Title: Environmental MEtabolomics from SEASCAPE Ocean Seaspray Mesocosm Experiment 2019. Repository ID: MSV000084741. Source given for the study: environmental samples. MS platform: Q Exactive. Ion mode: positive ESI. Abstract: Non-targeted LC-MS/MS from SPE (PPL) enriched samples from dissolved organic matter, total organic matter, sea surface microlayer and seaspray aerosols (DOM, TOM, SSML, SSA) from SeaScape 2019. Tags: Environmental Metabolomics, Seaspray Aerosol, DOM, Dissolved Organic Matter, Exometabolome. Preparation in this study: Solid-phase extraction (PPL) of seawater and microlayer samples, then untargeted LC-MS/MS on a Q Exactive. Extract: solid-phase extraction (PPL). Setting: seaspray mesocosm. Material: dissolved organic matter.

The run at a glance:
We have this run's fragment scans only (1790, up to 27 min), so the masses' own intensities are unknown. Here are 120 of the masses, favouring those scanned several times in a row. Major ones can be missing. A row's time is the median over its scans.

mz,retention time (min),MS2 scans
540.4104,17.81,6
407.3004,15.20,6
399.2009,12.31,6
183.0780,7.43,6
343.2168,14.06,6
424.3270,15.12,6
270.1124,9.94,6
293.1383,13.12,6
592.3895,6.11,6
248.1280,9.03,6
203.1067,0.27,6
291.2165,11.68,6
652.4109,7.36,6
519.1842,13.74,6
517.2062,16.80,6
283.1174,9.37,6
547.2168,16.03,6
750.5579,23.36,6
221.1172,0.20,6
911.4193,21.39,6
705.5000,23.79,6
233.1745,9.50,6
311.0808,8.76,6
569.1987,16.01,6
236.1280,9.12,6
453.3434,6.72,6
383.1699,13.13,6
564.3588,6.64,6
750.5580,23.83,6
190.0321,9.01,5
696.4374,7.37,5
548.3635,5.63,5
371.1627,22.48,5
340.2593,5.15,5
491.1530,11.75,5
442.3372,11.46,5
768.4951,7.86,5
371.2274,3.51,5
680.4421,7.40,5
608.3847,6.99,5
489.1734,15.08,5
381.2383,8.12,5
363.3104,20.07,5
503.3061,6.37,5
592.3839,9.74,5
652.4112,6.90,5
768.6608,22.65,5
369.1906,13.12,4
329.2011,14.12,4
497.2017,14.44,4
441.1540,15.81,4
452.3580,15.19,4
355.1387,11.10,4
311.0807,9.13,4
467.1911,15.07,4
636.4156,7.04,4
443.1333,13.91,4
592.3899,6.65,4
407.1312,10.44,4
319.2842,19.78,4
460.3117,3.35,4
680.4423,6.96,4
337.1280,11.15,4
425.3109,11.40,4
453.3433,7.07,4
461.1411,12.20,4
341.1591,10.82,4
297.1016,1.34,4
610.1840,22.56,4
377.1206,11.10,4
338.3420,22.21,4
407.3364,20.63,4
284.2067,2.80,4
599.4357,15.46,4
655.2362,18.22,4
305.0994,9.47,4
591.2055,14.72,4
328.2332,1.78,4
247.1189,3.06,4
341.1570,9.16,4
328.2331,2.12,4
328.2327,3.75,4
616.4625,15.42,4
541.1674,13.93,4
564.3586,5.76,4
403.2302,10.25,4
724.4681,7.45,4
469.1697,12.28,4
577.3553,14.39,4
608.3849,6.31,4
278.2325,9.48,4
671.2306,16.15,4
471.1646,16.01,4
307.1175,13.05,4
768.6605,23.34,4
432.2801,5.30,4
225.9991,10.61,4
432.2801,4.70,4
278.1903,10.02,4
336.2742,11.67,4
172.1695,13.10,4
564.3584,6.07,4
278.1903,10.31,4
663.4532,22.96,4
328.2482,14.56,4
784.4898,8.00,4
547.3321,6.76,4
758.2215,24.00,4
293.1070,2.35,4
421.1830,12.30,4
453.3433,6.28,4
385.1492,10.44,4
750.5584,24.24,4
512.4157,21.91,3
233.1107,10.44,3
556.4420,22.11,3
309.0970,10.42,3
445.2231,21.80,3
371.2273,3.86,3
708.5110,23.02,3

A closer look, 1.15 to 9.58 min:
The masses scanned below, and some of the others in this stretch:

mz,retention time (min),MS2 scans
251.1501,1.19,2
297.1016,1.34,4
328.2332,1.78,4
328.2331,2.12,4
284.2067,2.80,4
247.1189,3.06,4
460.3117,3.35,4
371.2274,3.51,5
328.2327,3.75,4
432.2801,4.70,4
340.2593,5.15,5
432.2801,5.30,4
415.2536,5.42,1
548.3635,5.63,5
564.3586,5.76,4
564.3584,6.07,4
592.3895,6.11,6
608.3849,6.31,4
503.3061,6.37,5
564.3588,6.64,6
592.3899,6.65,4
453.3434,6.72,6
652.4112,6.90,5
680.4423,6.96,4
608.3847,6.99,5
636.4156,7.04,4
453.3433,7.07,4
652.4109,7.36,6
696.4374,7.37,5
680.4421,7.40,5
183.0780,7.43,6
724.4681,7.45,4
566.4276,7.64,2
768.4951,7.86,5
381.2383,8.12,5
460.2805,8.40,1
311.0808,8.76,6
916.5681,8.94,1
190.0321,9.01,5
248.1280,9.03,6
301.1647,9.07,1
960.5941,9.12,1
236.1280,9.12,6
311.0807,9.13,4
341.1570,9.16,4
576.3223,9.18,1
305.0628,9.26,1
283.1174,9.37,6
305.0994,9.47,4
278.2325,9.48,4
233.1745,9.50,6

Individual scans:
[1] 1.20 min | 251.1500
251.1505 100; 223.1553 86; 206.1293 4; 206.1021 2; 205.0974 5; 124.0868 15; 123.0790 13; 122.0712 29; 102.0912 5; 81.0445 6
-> Likely formula C12H18N4O2 ([M+H]+, ion C12H19N4O2+). Likely class: Diazines.
Ranked candidates for C12H18N4O2 [M+H]+:
  0.30 CC(=CCCO)N(C=O)Cc1cnc(C)nc1N
  0.06 CCC(=O)C(C)N(C=O)Cc1cnc(C)nc1N (in silico)
  0.64 not listed
Peak formulas, by exact mass:
  81.0445 = C4H5N2+
  102.0912 = C5H12NO+
  122.0712 = C6H8N3+
  123.0790 = C6H9N3+•
  124.0868 = C6H10N3+
  205.0974 = C11H13N2O2+
  206.1293 = C11H16N3O+
  223.1553 = C11H19N4O+
  251.1505 = precursor

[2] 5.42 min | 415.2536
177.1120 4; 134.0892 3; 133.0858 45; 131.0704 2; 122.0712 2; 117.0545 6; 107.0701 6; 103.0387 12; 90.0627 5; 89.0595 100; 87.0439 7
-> Formula C18H38O10, ion [M+H]+. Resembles Nonaethylene glycol (OCCOCCOCCOCCOCCOCCOCCOCCOCCO) but not peak for peak; possibly an isomer.
Peak formulas, by exact mass:
  87.0439 = C4H7O2+
  89.0595 = C4H9O2+
  107.0701 = C4H11O3+
  131.0704 = C6H11O3+
  133.0858 = C6H13O3+
  177.1120 = C8H17O4+

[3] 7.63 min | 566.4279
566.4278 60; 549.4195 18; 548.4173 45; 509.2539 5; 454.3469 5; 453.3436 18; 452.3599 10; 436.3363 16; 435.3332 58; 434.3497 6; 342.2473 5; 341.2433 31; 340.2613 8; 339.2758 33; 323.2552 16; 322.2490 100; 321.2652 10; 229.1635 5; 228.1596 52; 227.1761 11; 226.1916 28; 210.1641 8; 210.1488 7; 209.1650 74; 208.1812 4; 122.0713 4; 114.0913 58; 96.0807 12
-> Ion formula probably C30H56N5O5+.
Ranked candidates for C30H55N5O5 [M+H]+:
  0.11 O=C1CCCCCNC(=O)CCCCCNC(=O)CCCCCNC(=O)CCCCCNC(=O)CCCCCN1
  0.07 N#CCCCCCNC(=O)CCCCCNC(=O)CCCCCNC(=O)CCCCCNC(=O)CCCCCO (in silico)
  0.82 not listed
Peak formulas, by exact mass:
  96.0807 = C6H10N+
  114.0913 = C6H12NO+
  122.0713 = C6H8N3+
  208.1812 = C12H22N3+
  209.1650 = C12H21N2O+
  210.1488 = C12H20NO2+
  226.1916 = C12H24N3O+
  228.1596 = C12H22NO3+
  321.2652 = C18H33N4O+
  322.2490 = C18H32N3O2+
  339.2758 = C18H35N4O2+
  341.2433 = C18H33N2O4+
  435.3332 = C24H43N4O3+
  452.3599 = C24H46N5O3+
  453.3436 = C24H45N4O4+
  548.4173 = C30H54N5O4+
  566.4278 = precursor

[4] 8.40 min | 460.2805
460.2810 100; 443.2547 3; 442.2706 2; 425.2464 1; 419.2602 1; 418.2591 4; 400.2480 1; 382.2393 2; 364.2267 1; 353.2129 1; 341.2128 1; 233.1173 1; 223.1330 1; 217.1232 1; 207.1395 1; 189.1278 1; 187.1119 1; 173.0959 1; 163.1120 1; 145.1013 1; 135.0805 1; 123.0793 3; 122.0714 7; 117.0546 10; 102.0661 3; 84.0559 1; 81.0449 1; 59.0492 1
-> Ion formula probably C25H38N3O5+.
Peak formulas, by exact mass:
  59.0492 = C3H7O+
  81.0449 = C4H5N2+
  84.0559 = C3H6N3+
  102.0661 = C3H8N3O+
  117.0546 = C5H9O3+
  122.0714 = C6H8N3+
  123.0793 = C6H9N3+•
  135.0805 = C9H11O+
  145.1013 = C11H13+
  163.1120 = C11H15O+
  173.0959 = C12H13O+
  187.1119 = C13H15O+
  189.1278 = C13H17O+
  223.1330 = C13H19O3+
  233.1173 = C14H17O3+
  364.2267 = C24H30NO2+
  400.2480 = C24H34NO4+
  418.2591 = C24H36NO5+
  442.2706 = C25H36N3O4+
  443.2547 = C25H35N2O5+
  460.2810 = precursor

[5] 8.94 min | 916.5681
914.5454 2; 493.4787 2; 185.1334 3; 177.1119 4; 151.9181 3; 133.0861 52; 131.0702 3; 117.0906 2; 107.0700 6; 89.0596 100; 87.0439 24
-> Likely OCCOCCOCCOCCOCCOCCOCCOCCOCCOCCOCCOCCOCCOCCOCCOCCOCCOCCOCCOCCO (C40H82O21, [M+NH4]+).
Ranked candidates for C40H82O21 [M+NH4]+:
  0.77 OCCOCCOCCOCCOCCOCCOCCOCCOCCOCCOCCOCCOCCOCCOCCOCCOCCOCCOCCOCCO
  0.23 not listed
Peak formulas, by exact mass:
  87.0439 = C4H7O2+
  89.0596 = C4H9O2+ (piece *CCOCCO)
  107.0700 = C4H11O3+ (piece *OCCOCCO)
  133.0861 = C6H13O3+ (piece *CCOCCOCCO)
  177.1119 = C8H17O4+ (piece *CCOCCOCCOCCO)

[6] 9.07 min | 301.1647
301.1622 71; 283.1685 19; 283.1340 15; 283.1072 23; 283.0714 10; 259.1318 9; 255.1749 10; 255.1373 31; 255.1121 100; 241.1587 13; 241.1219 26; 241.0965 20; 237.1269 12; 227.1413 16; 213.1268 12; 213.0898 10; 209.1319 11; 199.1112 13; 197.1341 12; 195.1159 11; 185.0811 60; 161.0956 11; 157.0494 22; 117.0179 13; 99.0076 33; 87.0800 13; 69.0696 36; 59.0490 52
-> By mass alone: 157.0494 C7H9O4+, 117.0179 C4H5O4+, 99.0076 C4H3O3+, 87.0800 C5H11O+, 69.0696 C5H9+, 59.0490 C3H7O+.

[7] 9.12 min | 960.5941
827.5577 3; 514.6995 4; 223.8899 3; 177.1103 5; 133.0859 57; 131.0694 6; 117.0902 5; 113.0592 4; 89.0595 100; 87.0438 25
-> Likely OCCOCCOCCOCCOCCOCCOCCOCCOCCOCCOCCOCCOCCOCCOCCOCCOCCOCCOCCOCCOCCO (C42H86O22, [M+NH4]+). Likely class: Organooxygen compounds.
Ranked candidates for C42H86O22 [M+NH4]+:
  0.77 OCCOCCOCCOCCOCCOCCOCCOCCOCCOCCOCCOCCOCCOCCOCCOCCOCCOCCOCCOCCOCCO
  0.23 not listed
Peak formulas, by exact mass:
  87.0438 = C4H7O2+
  89.0595 = C4H9O2+ (piece *CCOCCO)
  113.0592 = C6H9O2+
  117.0902 = C6H13O2+
  131.0694 = C6H11O3+
  133.0859 = C6H13O3+ (piece *CCOCCOCCO)

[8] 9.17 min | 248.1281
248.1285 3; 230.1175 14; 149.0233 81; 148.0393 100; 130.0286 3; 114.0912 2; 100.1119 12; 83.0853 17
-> Likely 2-(cyclohexylcarbamoyl)benzoic acid, O=C(O)c1ccccc1C(=O)NC1CCCCC1 (C14H17NO3, [M+H]+).
Ranked candidates for C14H17NO3 [M+H]+:
  0.76 2-(cyclohexylcarbamoyl)benzoic acid, O=C(O)c1ccccc1C(=O)NC1CCCCC1
  0.24 not listed
Peak formulas, by exact mass:
  83.0853 = C6H11+ (piece *C1CCCCC1)
  100.1119 = C6H14N+ (piece *NC1CCCCC1)
  148.0393 = C8H6NO2+
  149.0233 = C8H5O3+ (piece *C(=O)c1ccccc1C(=O)O)
  230.1175 = C14H16NO2+
  248.1285 = precursor

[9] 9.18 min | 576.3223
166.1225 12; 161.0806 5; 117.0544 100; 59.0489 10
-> [M+NH4]+ of C24H46O14; best candidate, uncertain: COC(=O)COCCOCCOCCOCCOCCOCCOCCOCCOCCOCC(=O)OC.
Ranked candidates for C24H46O14 [M+NH4]+:
  0.57 COC(=O)COCCOCCOCCOCCOCCOCCOCCOCCOCCOCC(=O)OC
  0.08 O=C(O)CCOCCOCCOCCOCCOCCOCCOCCOCCOCCOCCC(=O)O
  0.35 not listed
Peak formulas, by exact mass:
  59.0489 = C3H7O+
  117.0544 = C5H9O3+
  161.0806 = C7H13O4+
  166.1225 = C10H16NO+

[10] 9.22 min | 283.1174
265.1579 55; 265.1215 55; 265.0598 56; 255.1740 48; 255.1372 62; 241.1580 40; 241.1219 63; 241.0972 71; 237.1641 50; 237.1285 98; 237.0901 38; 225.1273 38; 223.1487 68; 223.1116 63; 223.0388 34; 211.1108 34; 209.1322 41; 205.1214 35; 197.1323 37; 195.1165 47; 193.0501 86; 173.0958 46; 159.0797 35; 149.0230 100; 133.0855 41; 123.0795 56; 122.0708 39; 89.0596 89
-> Ion formula probably C14H19O6+.

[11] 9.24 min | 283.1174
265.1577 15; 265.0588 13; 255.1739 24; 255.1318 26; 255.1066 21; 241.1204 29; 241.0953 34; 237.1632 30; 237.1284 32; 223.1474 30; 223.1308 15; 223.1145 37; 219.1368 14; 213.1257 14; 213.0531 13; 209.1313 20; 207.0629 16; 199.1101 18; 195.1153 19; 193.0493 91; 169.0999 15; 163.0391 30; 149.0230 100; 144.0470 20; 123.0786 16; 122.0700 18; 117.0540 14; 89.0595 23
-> Ion formula probably C14H19O6+. This scan alone may not settle the call.

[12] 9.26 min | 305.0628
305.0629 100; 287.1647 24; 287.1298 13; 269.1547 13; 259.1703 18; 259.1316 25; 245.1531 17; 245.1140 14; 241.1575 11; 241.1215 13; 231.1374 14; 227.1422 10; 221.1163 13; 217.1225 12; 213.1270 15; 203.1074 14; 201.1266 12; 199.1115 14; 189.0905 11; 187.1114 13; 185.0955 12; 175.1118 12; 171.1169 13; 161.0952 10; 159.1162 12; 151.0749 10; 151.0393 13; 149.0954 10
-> Ion formula probably C13H14NaO7+. This ion alone may not settle the call.

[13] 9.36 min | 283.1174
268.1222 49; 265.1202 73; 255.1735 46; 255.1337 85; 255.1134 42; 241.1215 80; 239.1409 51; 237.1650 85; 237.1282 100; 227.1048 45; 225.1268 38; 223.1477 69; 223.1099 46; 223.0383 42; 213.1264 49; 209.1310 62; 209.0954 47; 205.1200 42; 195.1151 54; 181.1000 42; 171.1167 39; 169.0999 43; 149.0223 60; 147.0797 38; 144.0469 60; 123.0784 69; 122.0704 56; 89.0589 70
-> Ion formula probably C14H19O6+. This scan alone may not settle the call.

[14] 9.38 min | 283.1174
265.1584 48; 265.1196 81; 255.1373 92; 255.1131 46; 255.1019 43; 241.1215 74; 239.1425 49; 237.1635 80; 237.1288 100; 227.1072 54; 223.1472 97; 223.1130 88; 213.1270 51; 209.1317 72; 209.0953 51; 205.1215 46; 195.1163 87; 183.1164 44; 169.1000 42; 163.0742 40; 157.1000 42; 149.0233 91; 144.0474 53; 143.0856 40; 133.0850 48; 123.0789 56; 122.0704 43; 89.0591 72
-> Ion formula probably C14H19O6+. This scan alone may not settle the call.

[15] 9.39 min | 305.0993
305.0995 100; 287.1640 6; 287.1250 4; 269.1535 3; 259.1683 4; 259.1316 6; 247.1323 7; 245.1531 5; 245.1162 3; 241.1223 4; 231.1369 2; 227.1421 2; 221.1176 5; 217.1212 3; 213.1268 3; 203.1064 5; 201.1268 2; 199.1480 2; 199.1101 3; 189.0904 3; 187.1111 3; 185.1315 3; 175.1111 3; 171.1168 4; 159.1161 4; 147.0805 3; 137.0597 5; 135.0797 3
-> Ion formula probably C14H18NaO6+. This scan alone may not settle the call.

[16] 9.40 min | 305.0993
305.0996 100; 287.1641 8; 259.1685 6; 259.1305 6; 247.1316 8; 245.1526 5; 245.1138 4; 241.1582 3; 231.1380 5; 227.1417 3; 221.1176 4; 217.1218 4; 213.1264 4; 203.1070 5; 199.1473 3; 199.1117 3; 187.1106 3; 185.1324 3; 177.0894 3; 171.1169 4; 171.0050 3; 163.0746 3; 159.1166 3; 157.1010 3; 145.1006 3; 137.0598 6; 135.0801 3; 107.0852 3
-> Ion formula probably C14H18NaO6+. This scan alone may not settle the call.

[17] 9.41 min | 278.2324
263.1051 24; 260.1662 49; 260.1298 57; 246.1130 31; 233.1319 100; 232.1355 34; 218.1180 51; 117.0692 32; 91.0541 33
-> Unknown.

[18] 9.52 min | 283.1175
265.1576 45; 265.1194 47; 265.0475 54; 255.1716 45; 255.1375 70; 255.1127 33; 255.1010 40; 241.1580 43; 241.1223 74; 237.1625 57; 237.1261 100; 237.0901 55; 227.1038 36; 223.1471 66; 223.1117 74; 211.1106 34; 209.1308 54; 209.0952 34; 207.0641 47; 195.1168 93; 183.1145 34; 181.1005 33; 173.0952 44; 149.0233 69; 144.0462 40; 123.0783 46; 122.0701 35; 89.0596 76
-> Ion formula probably C14H19O6+. This scan alone may not settle the call.

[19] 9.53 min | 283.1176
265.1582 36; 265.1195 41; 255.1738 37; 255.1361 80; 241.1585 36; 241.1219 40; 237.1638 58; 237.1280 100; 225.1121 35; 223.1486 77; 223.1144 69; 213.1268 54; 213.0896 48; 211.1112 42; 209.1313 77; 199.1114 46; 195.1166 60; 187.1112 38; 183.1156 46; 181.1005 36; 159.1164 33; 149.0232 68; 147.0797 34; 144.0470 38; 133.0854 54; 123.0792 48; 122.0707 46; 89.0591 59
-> Ion formula probably C14H19O6+. This scan alone may not settle the call.

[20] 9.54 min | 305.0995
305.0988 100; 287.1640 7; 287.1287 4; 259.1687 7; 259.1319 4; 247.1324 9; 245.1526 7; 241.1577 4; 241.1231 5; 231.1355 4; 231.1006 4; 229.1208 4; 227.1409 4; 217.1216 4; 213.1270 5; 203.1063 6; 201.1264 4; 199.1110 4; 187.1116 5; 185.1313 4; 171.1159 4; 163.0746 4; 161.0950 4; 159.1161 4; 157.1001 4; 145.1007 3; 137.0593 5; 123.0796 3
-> Ion formula probably C14H18NaO6+. This scan alone may not settle the call.
Peak formulas, by exact mass:
  123.0796 = C8H11O+
  137.0593 = C8H9O2+
  145.1007 = C11H13+
  157.1001 = C12H13+
  159.1161 = C12H15+
  161.0950 = C11H13O+
  163.0746 = C10H11O2+
  187.1116 = C13H15O+
  203.1063 = C13H15O2+
  231.1006 = C14H15O3+
  305.0988 = precursor

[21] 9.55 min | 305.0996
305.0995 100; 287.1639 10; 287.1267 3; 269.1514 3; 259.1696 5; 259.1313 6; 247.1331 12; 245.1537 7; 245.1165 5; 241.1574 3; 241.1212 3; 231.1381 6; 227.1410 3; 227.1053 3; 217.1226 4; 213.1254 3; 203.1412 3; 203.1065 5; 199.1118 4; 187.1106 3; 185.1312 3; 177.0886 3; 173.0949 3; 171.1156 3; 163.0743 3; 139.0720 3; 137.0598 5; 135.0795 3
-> Ion formula probably C14H18NaO6+. This scan alone may not settle the call.

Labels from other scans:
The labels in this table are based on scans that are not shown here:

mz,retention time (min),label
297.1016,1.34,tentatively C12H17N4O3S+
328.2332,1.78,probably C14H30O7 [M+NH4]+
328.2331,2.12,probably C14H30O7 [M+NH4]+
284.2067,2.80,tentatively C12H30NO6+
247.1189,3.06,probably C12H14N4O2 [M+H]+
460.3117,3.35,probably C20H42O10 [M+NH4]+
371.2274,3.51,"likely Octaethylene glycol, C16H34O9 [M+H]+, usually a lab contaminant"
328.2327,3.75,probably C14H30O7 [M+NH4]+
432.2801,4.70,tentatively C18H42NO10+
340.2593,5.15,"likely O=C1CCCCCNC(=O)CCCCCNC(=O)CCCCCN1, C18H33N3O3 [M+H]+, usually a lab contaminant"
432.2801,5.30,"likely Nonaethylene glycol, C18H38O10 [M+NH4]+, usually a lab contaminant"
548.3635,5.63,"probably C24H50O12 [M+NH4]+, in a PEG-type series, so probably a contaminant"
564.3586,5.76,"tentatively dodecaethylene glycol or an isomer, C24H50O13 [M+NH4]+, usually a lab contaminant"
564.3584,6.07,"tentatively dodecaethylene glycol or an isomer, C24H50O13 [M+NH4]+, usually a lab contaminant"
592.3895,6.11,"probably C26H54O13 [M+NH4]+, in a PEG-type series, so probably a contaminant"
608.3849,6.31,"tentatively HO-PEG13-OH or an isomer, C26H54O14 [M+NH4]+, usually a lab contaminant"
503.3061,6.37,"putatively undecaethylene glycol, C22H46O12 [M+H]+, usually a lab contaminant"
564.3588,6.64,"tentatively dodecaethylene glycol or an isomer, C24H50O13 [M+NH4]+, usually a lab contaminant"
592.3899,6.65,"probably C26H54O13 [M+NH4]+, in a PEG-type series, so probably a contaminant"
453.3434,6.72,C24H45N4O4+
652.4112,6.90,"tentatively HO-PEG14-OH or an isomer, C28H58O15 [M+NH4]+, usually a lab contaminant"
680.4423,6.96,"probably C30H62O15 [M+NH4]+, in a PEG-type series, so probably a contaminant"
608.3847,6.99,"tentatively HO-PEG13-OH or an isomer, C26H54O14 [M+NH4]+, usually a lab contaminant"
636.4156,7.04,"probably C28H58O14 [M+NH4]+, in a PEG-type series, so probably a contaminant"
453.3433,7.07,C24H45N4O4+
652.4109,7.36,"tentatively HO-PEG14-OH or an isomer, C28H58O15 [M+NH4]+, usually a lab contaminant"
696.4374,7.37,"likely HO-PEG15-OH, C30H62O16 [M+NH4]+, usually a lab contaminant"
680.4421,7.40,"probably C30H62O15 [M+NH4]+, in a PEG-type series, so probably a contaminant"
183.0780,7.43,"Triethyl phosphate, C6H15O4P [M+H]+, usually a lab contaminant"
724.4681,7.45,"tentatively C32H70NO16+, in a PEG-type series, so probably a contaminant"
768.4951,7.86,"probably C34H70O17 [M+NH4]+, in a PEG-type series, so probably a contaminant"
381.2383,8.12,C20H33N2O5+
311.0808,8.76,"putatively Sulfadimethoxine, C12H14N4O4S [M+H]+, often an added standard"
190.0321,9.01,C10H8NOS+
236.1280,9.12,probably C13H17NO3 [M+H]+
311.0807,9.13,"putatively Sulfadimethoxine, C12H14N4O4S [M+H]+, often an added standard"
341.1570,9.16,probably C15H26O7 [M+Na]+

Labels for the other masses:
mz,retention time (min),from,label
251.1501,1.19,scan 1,probably C12H18N4O2 [M+H]+
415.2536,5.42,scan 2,"tentatively Nonaethylene glycol or an isomer, C18H38O10 [M+H]+, usually a lab contaminant"
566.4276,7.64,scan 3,tentatively C30H56N5O5+
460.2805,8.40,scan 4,tentatively C25H38N3O5+
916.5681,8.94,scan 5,"likely OCCOCCOCCOCCOCCOCCOCCOCCOCCOCCOCCOCCOCCOCCOCCOCCOCCOCCOCCOCCO, C40H82O21 [M+NH4]+, usually a lab contaminant"
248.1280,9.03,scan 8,"likely 2-(cyclohexylcarbamoyl)benzoic acid, C14H17NO3 [M+H]+"
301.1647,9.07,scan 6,unknown
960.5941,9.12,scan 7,"likely OCCOCCOCCOCCOCCOCCOCCOCCOCCOCCOCCOCCOCCOCCOCCOCCOCCOCCOCCOCCOCCO, C42H86O22 [M+NH4]+, usually a lab contaminant"
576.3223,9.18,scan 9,"tentatively COC(=O)COCCOCCOCCOCCOCCOCCOCCOCCOCCOCC(=O)OC, C24H46O14 [M+NH4]+, usually a lab contaminant"
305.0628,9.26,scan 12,tentatively C13H14NaO7+
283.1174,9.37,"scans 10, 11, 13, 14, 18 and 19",tentatively C14H19O6+
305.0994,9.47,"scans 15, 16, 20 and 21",tentatively C14H18NaO6+
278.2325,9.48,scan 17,unknown
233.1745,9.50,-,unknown